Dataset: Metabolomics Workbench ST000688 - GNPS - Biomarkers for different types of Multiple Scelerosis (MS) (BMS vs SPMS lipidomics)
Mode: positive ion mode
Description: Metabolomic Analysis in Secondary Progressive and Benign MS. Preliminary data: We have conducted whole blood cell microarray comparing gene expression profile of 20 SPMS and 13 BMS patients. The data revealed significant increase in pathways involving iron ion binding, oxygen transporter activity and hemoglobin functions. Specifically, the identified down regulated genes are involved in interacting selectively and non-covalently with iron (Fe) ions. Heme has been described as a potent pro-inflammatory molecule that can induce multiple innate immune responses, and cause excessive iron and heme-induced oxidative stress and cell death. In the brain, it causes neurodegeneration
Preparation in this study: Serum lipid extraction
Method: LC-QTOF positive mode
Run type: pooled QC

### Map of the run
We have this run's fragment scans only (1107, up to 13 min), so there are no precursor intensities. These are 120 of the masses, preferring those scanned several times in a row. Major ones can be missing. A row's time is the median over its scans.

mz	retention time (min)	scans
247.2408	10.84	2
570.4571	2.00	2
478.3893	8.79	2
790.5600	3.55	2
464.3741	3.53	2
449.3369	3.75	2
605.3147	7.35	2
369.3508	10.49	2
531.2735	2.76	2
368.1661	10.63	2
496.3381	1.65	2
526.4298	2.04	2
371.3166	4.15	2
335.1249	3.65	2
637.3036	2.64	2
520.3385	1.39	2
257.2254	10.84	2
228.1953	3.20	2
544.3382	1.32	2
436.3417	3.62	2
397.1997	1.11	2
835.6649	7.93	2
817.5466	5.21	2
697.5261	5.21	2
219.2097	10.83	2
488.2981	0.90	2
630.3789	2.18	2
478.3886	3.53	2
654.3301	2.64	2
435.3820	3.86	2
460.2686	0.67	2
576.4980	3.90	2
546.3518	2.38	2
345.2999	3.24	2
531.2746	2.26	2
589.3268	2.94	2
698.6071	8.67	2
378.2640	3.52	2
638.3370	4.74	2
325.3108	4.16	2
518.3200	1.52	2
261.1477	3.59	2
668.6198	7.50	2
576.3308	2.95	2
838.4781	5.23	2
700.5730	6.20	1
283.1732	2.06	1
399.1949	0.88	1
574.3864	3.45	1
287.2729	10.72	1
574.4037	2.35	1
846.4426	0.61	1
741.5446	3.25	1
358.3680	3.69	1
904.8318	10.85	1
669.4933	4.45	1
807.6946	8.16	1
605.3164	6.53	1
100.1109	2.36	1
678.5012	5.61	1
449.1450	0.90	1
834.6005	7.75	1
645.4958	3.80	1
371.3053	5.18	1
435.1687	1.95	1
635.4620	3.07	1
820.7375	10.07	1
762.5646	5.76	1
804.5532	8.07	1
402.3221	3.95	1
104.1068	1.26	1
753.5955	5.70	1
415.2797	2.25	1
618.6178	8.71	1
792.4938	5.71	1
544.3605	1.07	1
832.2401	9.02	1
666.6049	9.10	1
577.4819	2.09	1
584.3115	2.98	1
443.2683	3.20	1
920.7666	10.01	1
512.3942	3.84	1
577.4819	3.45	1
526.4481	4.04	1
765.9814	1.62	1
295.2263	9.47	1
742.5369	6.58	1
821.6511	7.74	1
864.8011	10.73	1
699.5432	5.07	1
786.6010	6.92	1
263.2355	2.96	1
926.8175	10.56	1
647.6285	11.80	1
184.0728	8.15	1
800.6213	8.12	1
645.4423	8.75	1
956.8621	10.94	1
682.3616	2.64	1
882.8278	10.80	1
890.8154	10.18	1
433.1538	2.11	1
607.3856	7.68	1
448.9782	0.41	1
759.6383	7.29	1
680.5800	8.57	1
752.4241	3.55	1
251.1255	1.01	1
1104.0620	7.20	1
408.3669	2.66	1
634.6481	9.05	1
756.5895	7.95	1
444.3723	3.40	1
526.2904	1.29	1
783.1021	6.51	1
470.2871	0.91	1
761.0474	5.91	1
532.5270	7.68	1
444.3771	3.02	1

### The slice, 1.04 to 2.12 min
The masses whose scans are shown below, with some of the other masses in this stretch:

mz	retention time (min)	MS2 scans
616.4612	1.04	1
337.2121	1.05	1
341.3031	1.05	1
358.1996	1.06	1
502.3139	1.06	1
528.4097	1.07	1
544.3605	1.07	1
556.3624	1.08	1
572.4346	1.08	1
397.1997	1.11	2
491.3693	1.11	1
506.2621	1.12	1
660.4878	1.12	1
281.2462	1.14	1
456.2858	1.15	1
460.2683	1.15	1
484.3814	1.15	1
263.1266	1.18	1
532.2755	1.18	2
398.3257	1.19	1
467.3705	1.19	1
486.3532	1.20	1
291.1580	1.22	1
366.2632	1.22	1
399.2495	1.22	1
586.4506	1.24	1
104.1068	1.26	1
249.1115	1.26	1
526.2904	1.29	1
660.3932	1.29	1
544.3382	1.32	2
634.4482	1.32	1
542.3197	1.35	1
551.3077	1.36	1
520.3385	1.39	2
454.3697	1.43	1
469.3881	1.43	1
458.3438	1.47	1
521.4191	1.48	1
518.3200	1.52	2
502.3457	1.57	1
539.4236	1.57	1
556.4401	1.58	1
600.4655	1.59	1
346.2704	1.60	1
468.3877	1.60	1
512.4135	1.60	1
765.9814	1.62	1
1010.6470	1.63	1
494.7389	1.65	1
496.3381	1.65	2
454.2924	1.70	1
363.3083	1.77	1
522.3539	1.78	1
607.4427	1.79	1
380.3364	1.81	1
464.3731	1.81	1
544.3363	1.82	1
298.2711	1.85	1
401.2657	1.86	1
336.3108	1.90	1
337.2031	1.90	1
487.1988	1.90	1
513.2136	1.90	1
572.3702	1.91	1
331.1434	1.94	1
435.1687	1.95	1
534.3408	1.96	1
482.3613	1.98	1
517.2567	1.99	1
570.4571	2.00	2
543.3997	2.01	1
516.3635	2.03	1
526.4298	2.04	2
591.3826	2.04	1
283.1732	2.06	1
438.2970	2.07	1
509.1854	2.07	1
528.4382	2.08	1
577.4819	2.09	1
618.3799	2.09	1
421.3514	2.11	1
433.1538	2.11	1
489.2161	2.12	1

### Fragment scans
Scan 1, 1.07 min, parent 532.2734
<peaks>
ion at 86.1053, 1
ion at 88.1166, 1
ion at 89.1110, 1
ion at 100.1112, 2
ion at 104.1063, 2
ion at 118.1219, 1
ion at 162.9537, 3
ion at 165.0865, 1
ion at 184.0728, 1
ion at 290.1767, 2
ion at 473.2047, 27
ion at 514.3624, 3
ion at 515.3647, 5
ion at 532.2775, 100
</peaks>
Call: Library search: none. No formula scored well. Fragments with one fitting formula: 104.1063 C5H14NO+, 100.1112 C6H14N+.

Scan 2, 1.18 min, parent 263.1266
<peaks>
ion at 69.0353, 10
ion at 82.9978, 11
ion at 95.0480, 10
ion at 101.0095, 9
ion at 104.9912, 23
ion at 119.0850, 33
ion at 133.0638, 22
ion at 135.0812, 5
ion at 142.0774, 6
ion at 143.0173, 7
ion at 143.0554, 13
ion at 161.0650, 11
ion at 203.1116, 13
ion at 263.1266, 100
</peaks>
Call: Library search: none. No formula scored well. Fragments with one fitting formula: 135.0812 C9H11O+, 119.0850 C9H11+.

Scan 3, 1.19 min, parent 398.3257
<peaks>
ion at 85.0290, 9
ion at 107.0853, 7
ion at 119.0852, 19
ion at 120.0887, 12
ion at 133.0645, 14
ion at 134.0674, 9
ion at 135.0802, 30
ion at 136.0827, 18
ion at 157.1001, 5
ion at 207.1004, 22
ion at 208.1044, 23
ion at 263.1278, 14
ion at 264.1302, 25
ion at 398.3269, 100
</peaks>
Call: Best ion formula, uncertain: C23H44NO4+.
Peaks:
  398.3269 = C23H44NO4+ (precursor)
  207.1004 = C12H15O3+
  157.1001 = C12H13+
  135.0802 = C9H11O+
  133.0645 = C9H9O+
  119.0852 = C9H11+
  107.0853 = C8H11+
  85.0290 = C4H5O2+

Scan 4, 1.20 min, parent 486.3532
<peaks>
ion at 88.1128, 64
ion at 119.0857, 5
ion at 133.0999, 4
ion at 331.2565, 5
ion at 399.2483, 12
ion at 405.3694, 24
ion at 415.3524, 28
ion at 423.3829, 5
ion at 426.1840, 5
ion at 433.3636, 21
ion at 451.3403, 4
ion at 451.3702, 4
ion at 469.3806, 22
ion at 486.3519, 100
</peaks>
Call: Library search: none. No formula scored well. Fragments with one fitting formula: 119.0857 C9H11+, 88.1128 C5H14N+.

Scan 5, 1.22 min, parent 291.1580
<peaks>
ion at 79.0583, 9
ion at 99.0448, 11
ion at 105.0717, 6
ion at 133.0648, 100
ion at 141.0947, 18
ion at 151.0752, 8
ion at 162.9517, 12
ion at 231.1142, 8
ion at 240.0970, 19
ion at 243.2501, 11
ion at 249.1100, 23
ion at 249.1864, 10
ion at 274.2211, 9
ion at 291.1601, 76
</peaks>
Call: Best ion formula, uncertain: C17H23O4+.
Peaks:
  291.1601 = C17H23O4+ (precursor)
  249.1100 = C14H17O4+
  151.0752 = C9H11O2+
  133.0648 = C9H9O+
  99.0448 = C5H7O2+

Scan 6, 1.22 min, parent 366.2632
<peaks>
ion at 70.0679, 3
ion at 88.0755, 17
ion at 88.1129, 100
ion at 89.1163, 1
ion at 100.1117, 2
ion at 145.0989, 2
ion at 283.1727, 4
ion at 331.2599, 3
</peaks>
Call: Best ion formula, uncertain: C21H36NO4+.
Peaks:
  88.1129 = C5H14N+
  88.0755 = C4H10NO+

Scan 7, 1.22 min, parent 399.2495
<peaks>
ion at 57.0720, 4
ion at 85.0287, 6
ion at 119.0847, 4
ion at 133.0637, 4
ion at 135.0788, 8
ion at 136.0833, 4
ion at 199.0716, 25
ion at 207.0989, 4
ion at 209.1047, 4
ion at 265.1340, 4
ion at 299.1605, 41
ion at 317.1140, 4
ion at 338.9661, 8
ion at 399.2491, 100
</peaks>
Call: [M+H]+ of C18H39O7P; best candidate, uncertain: Tri(butoxyethyl)phosphate, CCCCOCCOP(=O)(OCCOCCCC)OCCOCCCC. Class: Organic phosphoric acids and derivatives.
Structure candidates for C18H39O7P [M+H]+, most likely first:
  Tri(butoxyethyl)phosphate, CCCCOCCOP(=O)(OCCOCCCC)OCCOCCCC: 0.68
  tris[1-(2-methylpropoxy)ethyl] phosphate, CC(C)COC(C)OP(=O)(OC(C)OCC(C)C)OC(C)OCC(C)C: 0.07
  other: 0.25
Peaks:
  399.2491 = C18H40O7P+ (precursor)
  299.1605 = C12H28O6P+
  199.0716 = C6H16O5P+
  133.0637 = C9H9O+
  119.0847 = C9H11+
  85.0287 = C4H5O2+

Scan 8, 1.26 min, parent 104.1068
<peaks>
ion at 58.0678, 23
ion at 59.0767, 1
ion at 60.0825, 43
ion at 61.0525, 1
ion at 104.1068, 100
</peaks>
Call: Best ion formula, uncertain: C5H14NO+. This scan alone may not settle the call.

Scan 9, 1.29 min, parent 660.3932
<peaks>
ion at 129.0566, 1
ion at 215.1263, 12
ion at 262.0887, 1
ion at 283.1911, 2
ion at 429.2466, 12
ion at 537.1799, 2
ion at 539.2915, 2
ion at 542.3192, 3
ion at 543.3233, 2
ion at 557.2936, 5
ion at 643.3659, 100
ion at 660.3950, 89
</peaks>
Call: [M+NH4]+ of C33H54O12; best candidate, uncertain: CC1(C)COC(=O)CCCCC(=O)OCC(C)(C)COC(=O)CCCCC(=O)OCC(C)(C)COC(=O)CCCCC(=O)OC1.
Structure candidates for C33H54O12 [M+NH4]+, most likely first:
  CC1(C)COC(=O)CCCCC(=O)OCC(C)(C)COC(=O)CCCCC(=O)OCC(C)(C)COC(=O)CCCCC(=O)OC1: 0.55
  CC1CCOC(=O)CCCCC(=O)OCC(C)(C)COC(=O)CCCCC(=O)OCC(C)(C)COC(=O)CCCCC(=O)OC1 (in silico): 0.03
  other: 0.42
Peaks:
  660.3950 = C33H58NO12+ (precursor)
  643.3659 = C33H55O12+
  557.2936 = C28H45O11+
  429.2466 = C22H37O8+
  215.1263 = C11H19O4+

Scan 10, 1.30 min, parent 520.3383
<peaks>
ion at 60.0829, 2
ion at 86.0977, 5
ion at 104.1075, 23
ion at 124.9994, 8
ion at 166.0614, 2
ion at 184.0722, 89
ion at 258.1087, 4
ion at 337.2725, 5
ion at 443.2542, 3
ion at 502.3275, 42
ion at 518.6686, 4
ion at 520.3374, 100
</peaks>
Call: Level 3: LPC 18:2 | C26H50NO7P | [M+H]+.
Peaks:
  520.3374 = C26H51NO7P+ (precursor)
  502.3275 = C26H49NO6P+
  337.2725 = C21H37O3+
  184.0722 = C5H15NO4P+
  124.9994 = C2H6O4P+
  104.1075 = C5H14NO+

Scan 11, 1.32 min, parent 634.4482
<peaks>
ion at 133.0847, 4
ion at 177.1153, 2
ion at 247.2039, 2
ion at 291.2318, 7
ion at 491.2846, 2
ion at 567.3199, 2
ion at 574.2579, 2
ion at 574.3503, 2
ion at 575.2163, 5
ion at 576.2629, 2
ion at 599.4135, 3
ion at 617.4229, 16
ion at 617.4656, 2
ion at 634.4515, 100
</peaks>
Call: [M+NH4]+ of C33H60O10; best candidate, uncertain: Nonoxynol-9, CCCCCCCCCc1ccc(OCCOCCOCCOCCOCCOCCOCCOCCOCCO)cc1.
Structure candidates for C33H60O10 [M+NH4]+, most likely first:
  Nonoxynol-9, CCCCCCCCCc1ccc(OCCOCCOCCOCCOCCOCCOCCOCCOCCO)cc1: 0.58
  other: 0.42
Peaks:
  634.4515 = C33H64NO10+ (precursor)
  617.4229 = C33H61O10+
  599.4135 = C33H59O9+
  491.2846 = C24H43O10+
  291.2318 = C19H31O2+
  247.2039 = C17H27O+
  177.1153 = C11H15NO+•
  133.0847 = C6H13O3+

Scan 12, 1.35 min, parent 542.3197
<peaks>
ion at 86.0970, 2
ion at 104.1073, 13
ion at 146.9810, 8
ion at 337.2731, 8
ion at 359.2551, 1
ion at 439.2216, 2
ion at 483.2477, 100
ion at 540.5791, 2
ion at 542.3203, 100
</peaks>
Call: Elutes with scan 10, and together they fit one molecule, C26H50NO7P, as [M+H]+ there and [M+Na]+ here. The ion is then C26H50NNaO7P+.
Peaks:
  542.3203 = C26H50NNaO7P+ (precursor)
  483.2477 = C23H41NaO7P+
  146.9810 = C2H5NaO4P+
  104.1073 = C5H14NO+

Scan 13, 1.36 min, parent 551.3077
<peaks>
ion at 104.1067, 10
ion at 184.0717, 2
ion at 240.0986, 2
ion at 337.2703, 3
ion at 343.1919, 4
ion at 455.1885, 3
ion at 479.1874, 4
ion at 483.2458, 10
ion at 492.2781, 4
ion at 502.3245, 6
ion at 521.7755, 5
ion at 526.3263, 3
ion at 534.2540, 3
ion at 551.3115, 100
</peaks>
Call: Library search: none. No formula scored well. Losses from the precursor: C5H8 to 483.2458. Fragments with one fitting formula: 104.1067 C5H14NO+. Possible markers: 104.1067 (choline).

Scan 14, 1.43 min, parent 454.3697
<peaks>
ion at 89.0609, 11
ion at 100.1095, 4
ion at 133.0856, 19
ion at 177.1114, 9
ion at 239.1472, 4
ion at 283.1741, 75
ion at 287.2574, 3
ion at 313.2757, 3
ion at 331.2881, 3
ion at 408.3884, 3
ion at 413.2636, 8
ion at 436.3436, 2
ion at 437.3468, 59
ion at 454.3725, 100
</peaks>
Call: [M+NH4]+ of C23H48O7; a weak lead is CCCCCCCCCCCOCCOCCOCCOCCOCCOCCO or something close to it.
Structure candidates for C23H48O7 [M+NH4]+, most likely first:
  CCCCCCCCCCCOCCOCCOCCOCCOCCOCCO: 0.39
  CCCCCCCCCC(C)OCCOCCOCCOCCOCCOCCO (in silico): 0.03
  other: 0.58
Peaks:
  454.3725 = C23H52NO7+ (precursor)
  437.3468 = C23H49O7+
  283.1741 = C12H27O7+
  239.1472 = C10H23O6+
  177.1114 = C8H17O4+
  133.0856 = C6H13O3+

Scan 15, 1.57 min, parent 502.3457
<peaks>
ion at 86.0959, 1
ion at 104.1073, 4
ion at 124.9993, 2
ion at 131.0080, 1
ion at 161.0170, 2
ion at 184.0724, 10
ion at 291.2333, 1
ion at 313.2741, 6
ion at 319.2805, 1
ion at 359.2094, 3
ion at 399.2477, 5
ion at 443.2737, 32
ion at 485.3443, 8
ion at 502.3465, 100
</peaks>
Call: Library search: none. No formula scored well. Losses from the precursor: C3H9N to 443.2737. Fragments with one fitting formula: 104.1073 C5H14NO+.

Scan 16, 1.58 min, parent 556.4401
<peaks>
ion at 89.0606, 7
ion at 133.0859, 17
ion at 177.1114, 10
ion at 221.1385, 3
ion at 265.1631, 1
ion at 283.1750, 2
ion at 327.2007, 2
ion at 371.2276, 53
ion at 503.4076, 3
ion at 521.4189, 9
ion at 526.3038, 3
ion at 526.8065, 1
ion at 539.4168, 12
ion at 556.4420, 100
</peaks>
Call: Likely Octaethylene glycol monododecyl ether, CCCCCCCCCCCCOCCOCCOCCOCCOCCOCCOCCOCCO or a close isomer (C28H58O9, [M+NH4]+). Class: Organooxygen compounds.
Peaks:
  556.4420 = C28H62NO9+ (precursor)
  539.4168 = C28H59O9+
  371.2276 = C16H35O9+
  327.2007 = C14H31O8+
  283.1750 = C12H27O7+
  221.1385 = C10H21O5+
  177.1114 = C8H17O4+
  133.0859 = C6H13O3+
  89.0606 = C4H9O2+

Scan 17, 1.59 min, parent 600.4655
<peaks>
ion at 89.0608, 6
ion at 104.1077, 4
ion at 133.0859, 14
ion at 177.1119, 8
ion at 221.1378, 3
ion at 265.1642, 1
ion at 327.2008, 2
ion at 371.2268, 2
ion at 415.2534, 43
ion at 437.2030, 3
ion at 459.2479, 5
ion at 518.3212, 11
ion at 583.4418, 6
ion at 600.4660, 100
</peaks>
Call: [M+NH4]+ of C30H62O10; a weak lead is Polidocanol, CCCCCCCCCCCCOCCOCCOCCOCCOCCOCCOCCOCCOCCO or something close to it.
Peaks:
  600.4660 = C30H66NO10+ (precursor)
  583.4418 = C30H63O10+
  415.2534 = C18H39O10+
  371.2268 = C16H35O9+
  327.2008 = C14H31O8+
  221.1378 = C10H21O5+
  177.1119 = C8H17O4+
  133.0859 = C6H13O3+
  89.0608 = C4H9O2+

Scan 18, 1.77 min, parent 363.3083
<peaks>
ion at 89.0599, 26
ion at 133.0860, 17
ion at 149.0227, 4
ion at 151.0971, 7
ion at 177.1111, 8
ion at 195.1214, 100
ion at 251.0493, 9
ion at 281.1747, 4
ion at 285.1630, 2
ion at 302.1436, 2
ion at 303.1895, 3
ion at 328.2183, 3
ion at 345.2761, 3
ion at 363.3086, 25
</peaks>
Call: [M+H]+ of C20H42O5; a weak lead is 3,6,9,12-Tetraoxatetracosan-1-ol, CCCCCCCCCCCCOCCOCCOCCOCCO or something close to it. Class: Organooxygen compounds.
Structure candidates for C20H42O5 [M+H]+, most likely first:
  3,6,9,12-Tetraoxatetracosan-1-ol, CCCCCCCCCCCCOCCOCCOCCOCCO: 0.48
  2-[2-[2-(2-dodecan-2-yloxyethoxy)ethoxy]ethoxy]ethanol, CCCCCCCCCCC(C)OCCOCCOCCOCCO: 0.07
  other: 0.45
Peaks:
  363.3086 = C20H43O5+ (precursor)
  195.1214 = C8H19O5+
  151.0971 = C6H15O4+

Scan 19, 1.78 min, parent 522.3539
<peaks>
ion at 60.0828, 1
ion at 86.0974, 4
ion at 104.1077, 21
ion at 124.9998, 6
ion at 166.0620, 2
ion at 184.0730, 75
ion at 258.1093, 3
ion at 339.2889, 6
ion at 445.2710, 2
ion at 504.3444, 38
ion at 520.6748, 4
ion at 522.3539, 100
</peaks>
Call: LPC 18:1, C26H52NO7P, [M+H]+; lysophosphatidylcholine by its class-specific fragments.
Peaks:
  522.3539 = C26H53NO7P+ (precursor)
  504.3444 = C26H51NO6P+
  339.2889 = C21H39O3+
  258.1093 = C8H21NO6P+
  184.0730 = C5H15NO4P+
  124.9998 = C2H6O4P+
  104.1077 = C5H14NO+
  86.0974 = C5H12N+

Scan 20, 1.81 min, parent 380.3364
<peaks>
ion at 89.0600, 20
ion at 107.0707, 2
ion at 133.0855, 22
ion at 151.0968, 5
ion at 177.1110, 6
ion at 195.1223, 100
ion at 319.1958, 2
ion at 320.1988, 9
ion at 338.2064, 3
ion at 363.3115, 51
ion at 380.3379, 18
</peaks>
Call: Elutes with scan 18, and together they fit one molecule, C20H42O5, as [M+H]+ there and [M+NH4]+ here. Likely 3,6,9,12-Tetraoxatetracosan-1-ol, CCCCCCCCCCCCOCCOCCOCCOCCO or a close isomer (C20H42O5, [M+NH4]+). Class: Organooxygen compounds.
Peaks:
  380.3379 = C20H46NO5+ (precursor)
  363.3115 = C20H43O5+
  195.1223 = C8H19O5+
  151.0968 = C6H15O4+

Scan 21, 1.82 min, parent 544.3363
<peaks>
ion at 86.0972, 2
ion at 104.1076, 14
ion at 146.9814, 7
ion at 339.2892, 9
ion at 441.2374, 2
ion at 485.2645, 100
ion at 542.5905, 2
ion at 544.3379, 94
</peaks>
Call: Elutes with scan 19, and together they fit one molecule, C26H52NO7P, as [M+H]+ there and [M+Na]+ here. Tentatively the lipid LPC 18:1 (C26H52NO7P, [M+Na]+). Another ion of the same compound would help confirm this.
Peaks:
  544.3379 = C26H52NNaO7P+ (precursor)
  485.2645 = C23H43NaO7P+
  339.2892 = C21H39O3+
  146.9814 = C2H5NaO4P+
  104.1076 = C5H14NO+

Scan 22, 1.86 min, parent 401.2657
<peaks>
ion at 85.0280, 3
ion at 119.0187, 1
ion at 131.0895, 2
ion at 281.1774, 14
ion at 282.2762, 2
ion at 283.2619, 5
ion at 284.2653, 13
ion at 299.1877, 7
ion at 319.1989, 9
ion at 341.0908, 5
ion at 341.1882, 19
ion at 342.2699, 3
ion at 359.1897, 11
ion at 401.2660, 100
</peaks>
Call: Comes out with scan 20, and together they fit one molecule, C20H42O5, as [M+NH4]+ there and [M+K]+ here. So this ion is probably C20H42KO5+.

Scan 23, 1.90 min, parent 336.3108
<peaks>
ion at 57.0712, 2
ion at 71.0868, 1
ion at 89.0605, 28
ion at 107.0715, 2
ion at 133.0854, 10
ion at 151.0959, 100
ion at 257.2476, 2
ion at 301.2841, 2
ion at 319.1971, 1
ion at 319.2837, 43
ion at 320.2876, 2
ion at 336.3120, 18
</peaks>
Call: Likely Triethylene Glycol Monododecyl Ether, CCCCCCCCCCCCOCCOCCOCCO or a close isomer (C18H38O4, [M+NH4]+). Class: Organooxygen compounds.
Peaks:
  336.3120 = C18H42NO4+ (precursor)
  319.2837 = C18H39O4+
  151.0959 = C6H15O4+

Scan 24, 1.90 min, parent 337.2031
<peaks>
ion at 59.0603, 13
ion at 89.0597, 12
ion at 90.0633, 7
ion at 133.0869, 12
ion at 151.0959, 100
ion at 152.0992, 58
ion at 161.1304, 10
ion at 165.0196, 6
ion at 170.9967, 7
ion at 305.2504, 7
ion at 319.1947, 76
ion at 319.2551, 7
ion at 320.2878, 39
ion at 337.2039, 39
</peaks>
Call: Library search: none. No formula scored well. Fragments with one fitting formula: 89.0597 C4H9O2+, 59.0603 C2H7N2+.

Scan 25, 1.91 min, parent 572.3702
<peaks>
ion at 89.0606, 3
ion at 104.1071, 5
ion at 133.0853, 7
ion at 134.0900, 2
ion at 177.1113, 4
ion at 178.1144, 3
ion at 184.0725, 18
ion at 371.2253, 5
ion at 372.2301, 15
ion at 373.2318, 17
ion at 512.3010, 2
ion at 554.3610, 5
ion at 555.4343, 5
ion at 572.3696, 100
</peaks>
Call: C30H55NO7P+; most likely C30H54NO7P as [M+H]+. No structure assigned. Class: Glycerophospholipids.
Peaks:
  572.3696 = C30H55NO7P+ (precursor)
  554.3610 = C30H53NO6P+
  373.2318 = C16H38O7P+
  372.2301 = C19H35NO4P+
  184.0725 = C5H15NO4P+
  104.1071 = C5H14NO+

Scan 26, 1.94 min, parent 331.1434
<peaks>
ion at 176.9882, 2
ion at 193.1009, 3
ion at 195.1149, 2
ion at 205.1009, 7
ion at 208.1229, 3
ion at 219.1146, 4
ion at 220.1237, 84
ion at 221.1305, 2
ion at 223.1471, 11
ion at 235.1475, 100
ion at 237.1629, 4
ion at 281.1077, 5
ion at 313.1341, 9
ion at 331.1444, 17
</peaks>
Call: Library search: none. Candidate ion formulas, none certain: C13H23N4O4S+ 0.25.

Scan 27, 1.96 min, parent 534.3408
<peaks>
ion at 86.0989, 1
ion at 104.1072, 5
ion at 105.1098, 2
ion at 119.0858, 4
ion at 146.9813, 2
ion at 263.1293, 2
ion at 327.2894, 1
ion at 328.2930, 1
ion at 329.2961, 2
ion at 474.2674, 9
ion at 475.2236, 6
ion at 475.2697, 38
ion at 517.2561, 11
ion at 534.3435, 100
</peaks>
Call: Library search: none. No formula scored well. Losses from the precursor: C3H9N to 475.2697. Fragments with one fitting formula: 119.0858 C9H11+, 104.1072 C5H14NO+.

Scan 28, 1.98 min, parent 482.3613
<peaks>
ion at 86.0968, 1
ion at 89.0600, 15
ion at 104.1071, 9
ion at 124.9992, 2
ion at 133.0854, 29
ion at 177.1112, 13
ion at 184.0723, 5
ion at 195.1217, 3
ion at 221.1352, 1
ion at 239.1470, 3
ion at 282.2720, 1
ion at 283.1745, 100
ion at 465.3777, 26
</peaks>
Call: Best ion formula, uncertain: C24H53NO6P+.

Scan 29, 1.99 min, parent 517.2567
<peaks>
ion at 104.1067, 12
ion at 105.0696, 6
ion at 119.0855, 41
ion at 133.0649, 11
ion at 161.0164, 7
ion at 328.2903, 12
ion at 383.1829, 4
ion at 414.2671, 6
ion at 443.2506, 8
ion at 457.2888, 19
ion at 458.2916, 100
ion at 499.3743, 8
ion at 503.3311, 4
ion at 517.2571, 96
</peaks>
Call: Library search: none. No formula scored well. Fragments with one fitting formula: 119.0855 C9H11+, 105.0696 C8H9+, 104.1067 C5H14NO+.

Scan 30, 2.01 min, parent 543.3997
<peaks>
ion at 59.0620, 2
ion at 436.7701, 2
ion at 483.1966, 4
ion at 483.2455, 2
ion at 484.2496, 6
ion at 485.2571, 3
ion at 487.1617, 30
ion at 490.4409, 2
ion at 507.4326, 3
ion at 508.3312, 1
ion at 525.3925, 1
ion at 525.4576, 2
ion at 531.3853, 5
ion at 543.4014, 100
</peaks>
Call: Best ion formula, uncertain: C32H56NaO5+. Another ion of the same compound would help confirm this.

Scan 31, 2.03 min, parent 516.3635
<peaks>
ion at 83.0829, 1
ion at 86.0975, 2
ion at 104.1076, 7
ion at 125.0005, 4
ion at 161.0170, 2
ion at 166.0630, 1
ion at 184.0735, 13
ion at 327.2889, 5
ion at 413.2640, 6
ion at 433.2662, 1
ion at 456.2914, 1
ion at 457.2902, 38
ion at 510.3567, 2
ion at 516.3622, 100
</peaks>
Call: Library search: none. No formula scored well. Losses from the precursor: C3H9N to 457.2902. Fragments with one fitting formula: 104.1076 C5H14NO+. Possible markers: 104.1076 (choline).

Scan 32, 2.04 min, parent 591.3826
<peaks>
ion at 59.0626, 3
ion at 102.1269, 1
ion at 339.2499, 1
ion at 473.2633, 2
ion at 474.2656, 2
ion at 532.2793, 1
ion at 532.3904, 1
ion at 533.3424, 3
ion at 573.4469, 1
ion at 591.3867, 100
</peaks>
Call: Best ion formula, uncertain: C29H60KO9+. Another ion of the same compound would help confirm this.

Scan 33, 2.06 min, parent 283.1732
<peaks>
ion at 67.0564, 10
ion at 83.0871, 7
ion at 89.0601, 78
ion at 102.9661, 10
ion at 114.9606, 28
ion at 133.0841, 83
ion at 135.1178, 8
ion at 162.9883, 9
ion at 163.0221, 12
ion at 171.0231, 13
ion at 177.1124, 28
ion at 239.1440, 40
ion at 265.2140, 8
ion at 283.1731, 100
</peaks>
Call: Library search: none. No formula scored well. Fragments with one fitting formula: 135.1178 C10H15+, 89.0601 C4H9O2+. Possible markers: 89.0601 (polyethylene glycol unit).

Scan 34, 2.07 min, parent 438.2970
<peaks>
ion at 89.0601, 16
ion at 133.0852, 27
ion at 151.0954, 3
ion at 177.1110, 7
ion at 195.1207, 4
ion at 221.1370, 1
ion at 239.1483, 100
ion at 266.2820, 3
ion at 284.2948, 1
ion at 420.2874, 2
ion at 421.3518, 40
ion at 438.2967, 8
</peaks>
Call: Best ion formula, uncertain: C21H45NO6P+.

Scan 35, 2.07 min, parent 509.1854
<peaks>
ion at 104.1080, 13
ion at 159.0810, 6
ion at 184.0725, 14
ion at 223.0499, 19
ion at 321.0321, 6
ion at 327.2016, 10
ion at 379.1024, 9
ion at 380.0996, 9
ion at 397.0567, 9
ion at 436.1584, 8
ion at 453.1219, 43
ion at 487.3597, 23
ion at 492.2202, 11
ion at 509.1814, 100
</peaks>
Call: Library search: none. No formula scored well. Losses from the precursor: C4H8 to 453.1219. Fragments with one fitting formula: 104.1080 C5H14NO+. Possible markers: 104.1080 (choline).

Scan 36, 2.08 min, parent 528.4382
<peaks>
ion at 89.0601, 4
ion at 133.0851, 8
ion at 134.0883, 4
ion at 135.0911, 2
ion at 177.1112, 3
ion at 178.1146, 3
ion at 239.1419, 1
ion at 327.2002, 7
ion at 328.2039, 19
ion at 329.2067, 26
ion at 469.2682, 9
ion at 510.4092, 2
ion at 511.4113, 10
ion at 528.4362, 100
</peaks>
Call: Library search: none. No formula scored well. Losses from the precursor: NH3 to 511.4113. Fragments with one fitting formula: 89.0601 C4H9O2+. Possible markers: 89.0601 (polyethylene glycol unit).

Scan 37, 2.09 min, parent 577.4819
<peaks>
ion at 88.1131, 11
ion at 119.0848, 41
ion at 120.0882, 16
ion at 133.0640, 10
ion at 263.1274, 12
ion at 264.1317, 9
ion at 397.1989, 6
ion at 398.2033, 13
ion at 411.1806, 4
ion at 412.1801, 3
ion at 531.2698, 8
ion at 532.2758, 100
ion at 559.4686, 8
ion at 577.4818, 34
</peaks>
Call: Best ion formula, uncertain: C36H65O5+. This scan alone may not settle the call.

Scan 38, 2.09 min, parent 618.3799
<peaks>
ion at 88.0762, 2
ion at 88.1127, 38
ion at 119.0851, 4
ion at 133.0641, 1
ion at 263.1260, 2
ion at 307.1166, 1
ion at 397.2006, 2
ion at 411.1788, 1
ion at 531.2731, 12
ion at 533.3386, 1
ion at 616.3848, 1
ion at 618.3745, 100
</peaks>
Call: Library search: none. Candidate ion formulas, none certain: C38H52NO6+ 0.11. Fragments with one fitting formula: 119.0851 C9H11+, 88.1127 C5H14N+.

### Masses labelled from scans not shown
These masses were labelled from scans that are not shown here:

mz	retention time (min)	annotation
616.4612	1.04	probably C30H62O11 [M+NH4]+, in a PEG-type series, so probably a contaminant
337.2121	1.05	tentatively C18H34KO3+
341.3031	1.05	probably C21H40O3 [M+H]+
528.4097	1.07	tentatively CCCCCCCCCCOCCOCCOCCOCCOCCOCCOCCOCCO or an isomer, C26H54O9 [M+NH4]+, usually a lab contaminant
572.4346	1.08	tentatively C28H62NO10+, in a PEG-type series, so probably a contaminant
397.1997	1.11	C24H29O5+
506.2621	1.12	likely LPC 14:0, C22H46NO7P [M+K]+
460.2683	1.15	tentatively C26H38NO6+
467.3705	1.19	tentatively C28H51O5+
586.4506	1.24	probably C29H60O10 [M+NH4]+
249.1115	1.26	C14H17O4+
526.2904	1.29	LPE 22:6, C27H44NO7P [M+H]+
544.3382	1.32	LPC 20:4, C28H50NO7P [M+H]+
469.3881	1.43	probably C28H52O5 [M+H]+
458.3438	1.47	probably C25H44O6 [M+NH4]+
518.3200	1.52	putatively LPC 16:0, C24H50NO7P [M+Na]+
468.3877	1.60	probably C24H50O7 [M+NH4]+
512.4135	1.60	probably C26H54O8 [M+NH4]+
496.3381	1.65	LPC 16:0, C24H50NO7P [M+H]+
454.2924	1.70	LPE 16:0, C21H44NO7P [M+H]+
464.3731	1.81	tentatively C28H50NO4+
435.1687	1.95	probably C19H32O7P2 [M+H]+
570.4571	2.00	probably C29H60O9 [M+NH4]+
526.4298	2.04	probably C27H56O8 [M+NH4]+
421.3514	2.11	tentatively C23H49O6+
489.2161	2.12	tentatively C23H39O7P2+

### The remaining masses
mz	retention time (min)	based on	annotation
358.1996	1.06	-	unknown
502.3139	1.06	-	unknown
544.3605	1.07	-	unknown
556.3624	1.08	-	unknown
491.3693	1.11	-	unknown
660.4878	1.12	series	likely an ethoxylated polymer, one of a series 44.026 Da apart in neutral mass
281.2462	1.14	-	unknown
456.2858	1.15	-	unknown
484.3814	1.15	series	likely an ethoxylated polymer, one of a series 44.026 Da apart in neutral mass
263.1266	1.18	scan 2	unknown
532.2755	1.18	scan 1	unknown
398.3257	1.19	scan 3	tentatively C23H44NO4+
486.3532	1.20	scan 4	unknown
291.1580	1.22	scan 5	tentatively C17H23O4+
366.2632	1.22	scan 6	tentatively C21H36NO4+
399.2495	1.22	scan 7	tentatively Tri(butoxyethyl)phosphate, C18H39O7P [M+H]+, usually a lab contaminant
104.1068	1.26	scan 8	tentatively C5H14NO+
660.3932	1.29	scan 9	tentatively CC1(C)COC(=O)CCCCC(=O)OCC(C)(C)COC(=O)CCCCC(=O)OCC(C)(C)COC(=O)CCCCC(=O)OC1, C33H54O12 [M+NH4]+, usually a lab contaminant
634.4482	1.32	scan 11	tentatively Nonoxynol-9, C33H60O10 [M+NH4]+, usually a lab contaminant
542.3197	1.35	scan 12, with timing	probably [M+Na]+ of the molecule that gives 520.3385 (LPC 18:2)
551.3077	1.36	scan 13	unknown
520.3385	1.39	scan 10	LPC 18:2, C26H50NO7P [M+H]+
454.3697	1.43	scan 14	tentatively CCCCCCCCCCCOCCOCCOCCOCCOCCOCCO or an isomer, C23H48O7 [M+NH4]+, usually a lab contaminant
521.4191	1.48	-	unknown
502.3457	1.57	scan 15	unknown
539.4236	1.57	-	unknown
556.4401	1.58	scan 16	likely Octaethylene glycol monododecyl ether or an isomer, C28H58O9 [M+NH4]+, usually a lab contaminant
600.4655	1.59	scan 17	tentatively Polidocanol or an isomer, C30H62O10 [M+NH4]+, usually a lab contaminant
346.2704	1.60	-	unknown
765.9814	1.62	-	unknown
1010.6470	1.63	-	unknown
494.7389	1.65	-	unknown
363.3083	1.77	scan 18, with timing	probably [M+H]+ of the molecule that gives 380.3364 (likely 3,6,9,12-Tetraoxatetracosan-1-ol or an isomer), usually a lab contaminant
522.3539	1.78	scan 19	LPC 18:1, C26H52NO7P [M+H]+
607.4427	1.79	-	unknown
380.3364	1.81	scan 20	likely 3,6,9,12-Tetraoxatetracosan-1-ol or an isomer, C20H42O5 [M+NH4]+, usually a lab contaminant
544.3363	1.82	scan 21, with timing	probably [M+Na]+ of the molecule that gives 522.3539 (LPC 18:1)
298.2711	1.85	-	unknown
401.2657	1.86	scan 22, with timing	probably [M+K]+ of the molecule that gives 380.3364 (likely 3,6,9,12-Tetraoxatetracosan-1-ol or an isomer), usually a lab contaminant
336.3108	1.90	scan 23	likely Triethylene Glycol Monododecyl Ether or an isomer, C18H38O4 [M+NH4]+, usually a lab contaminant
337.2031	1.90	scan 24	unknown
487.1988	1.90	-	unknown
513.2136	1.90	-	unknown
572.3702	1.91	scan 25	probably C30H54NO7P [M+H]+
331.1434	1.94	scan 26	unknown
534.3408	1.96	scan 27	unknown
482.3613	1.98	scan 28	tentatively C24H53NO6P+
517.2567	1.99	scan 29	unknown
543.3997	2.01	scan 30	tentatively C32H56NaO5+
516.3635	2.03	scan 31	unknown
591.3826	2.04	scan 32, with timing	probably [M+K]+ of the molecule that gives 570.4571 (C29H60O9)
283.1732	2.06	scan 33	unknown
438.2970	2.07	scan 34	tentatively C21H45NO6P+
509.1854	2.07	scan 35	unknown
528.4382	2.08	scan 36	unknown
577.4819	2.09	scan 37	tentatively C36H65O5+
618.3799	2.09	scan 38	unknown
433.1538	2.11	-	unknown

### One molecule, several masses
- At 1.39 min, 2 masses probably come from one molecule, LPC 18:2 (C26H50NO7P): 520.3385 [M+H]+ and 542.3197 [M+Na]+.
- At 1.78 min, 2 masses probably come from one molecule, LPC 18:1 (C26H52NO7P): 522.3539 [M+H]+ and 544.3363 [M+Na]+.
- At 1.81 min, 3 masses probably come from one molecule, likely 3,6,9,12-Tetraoxatetracosan-1-ol or an isomer (C20H42O5), usually a lab contaminant: 380.3364 [M+NH4]+, 363.3083 [M+H]+ and 401.2657 [M+K]+.
- At 2.00 min, 2 masses probably come from one molecule, C29H60O9: 570.4571 [M+NH4]+ and 591.3826 [M+K]+.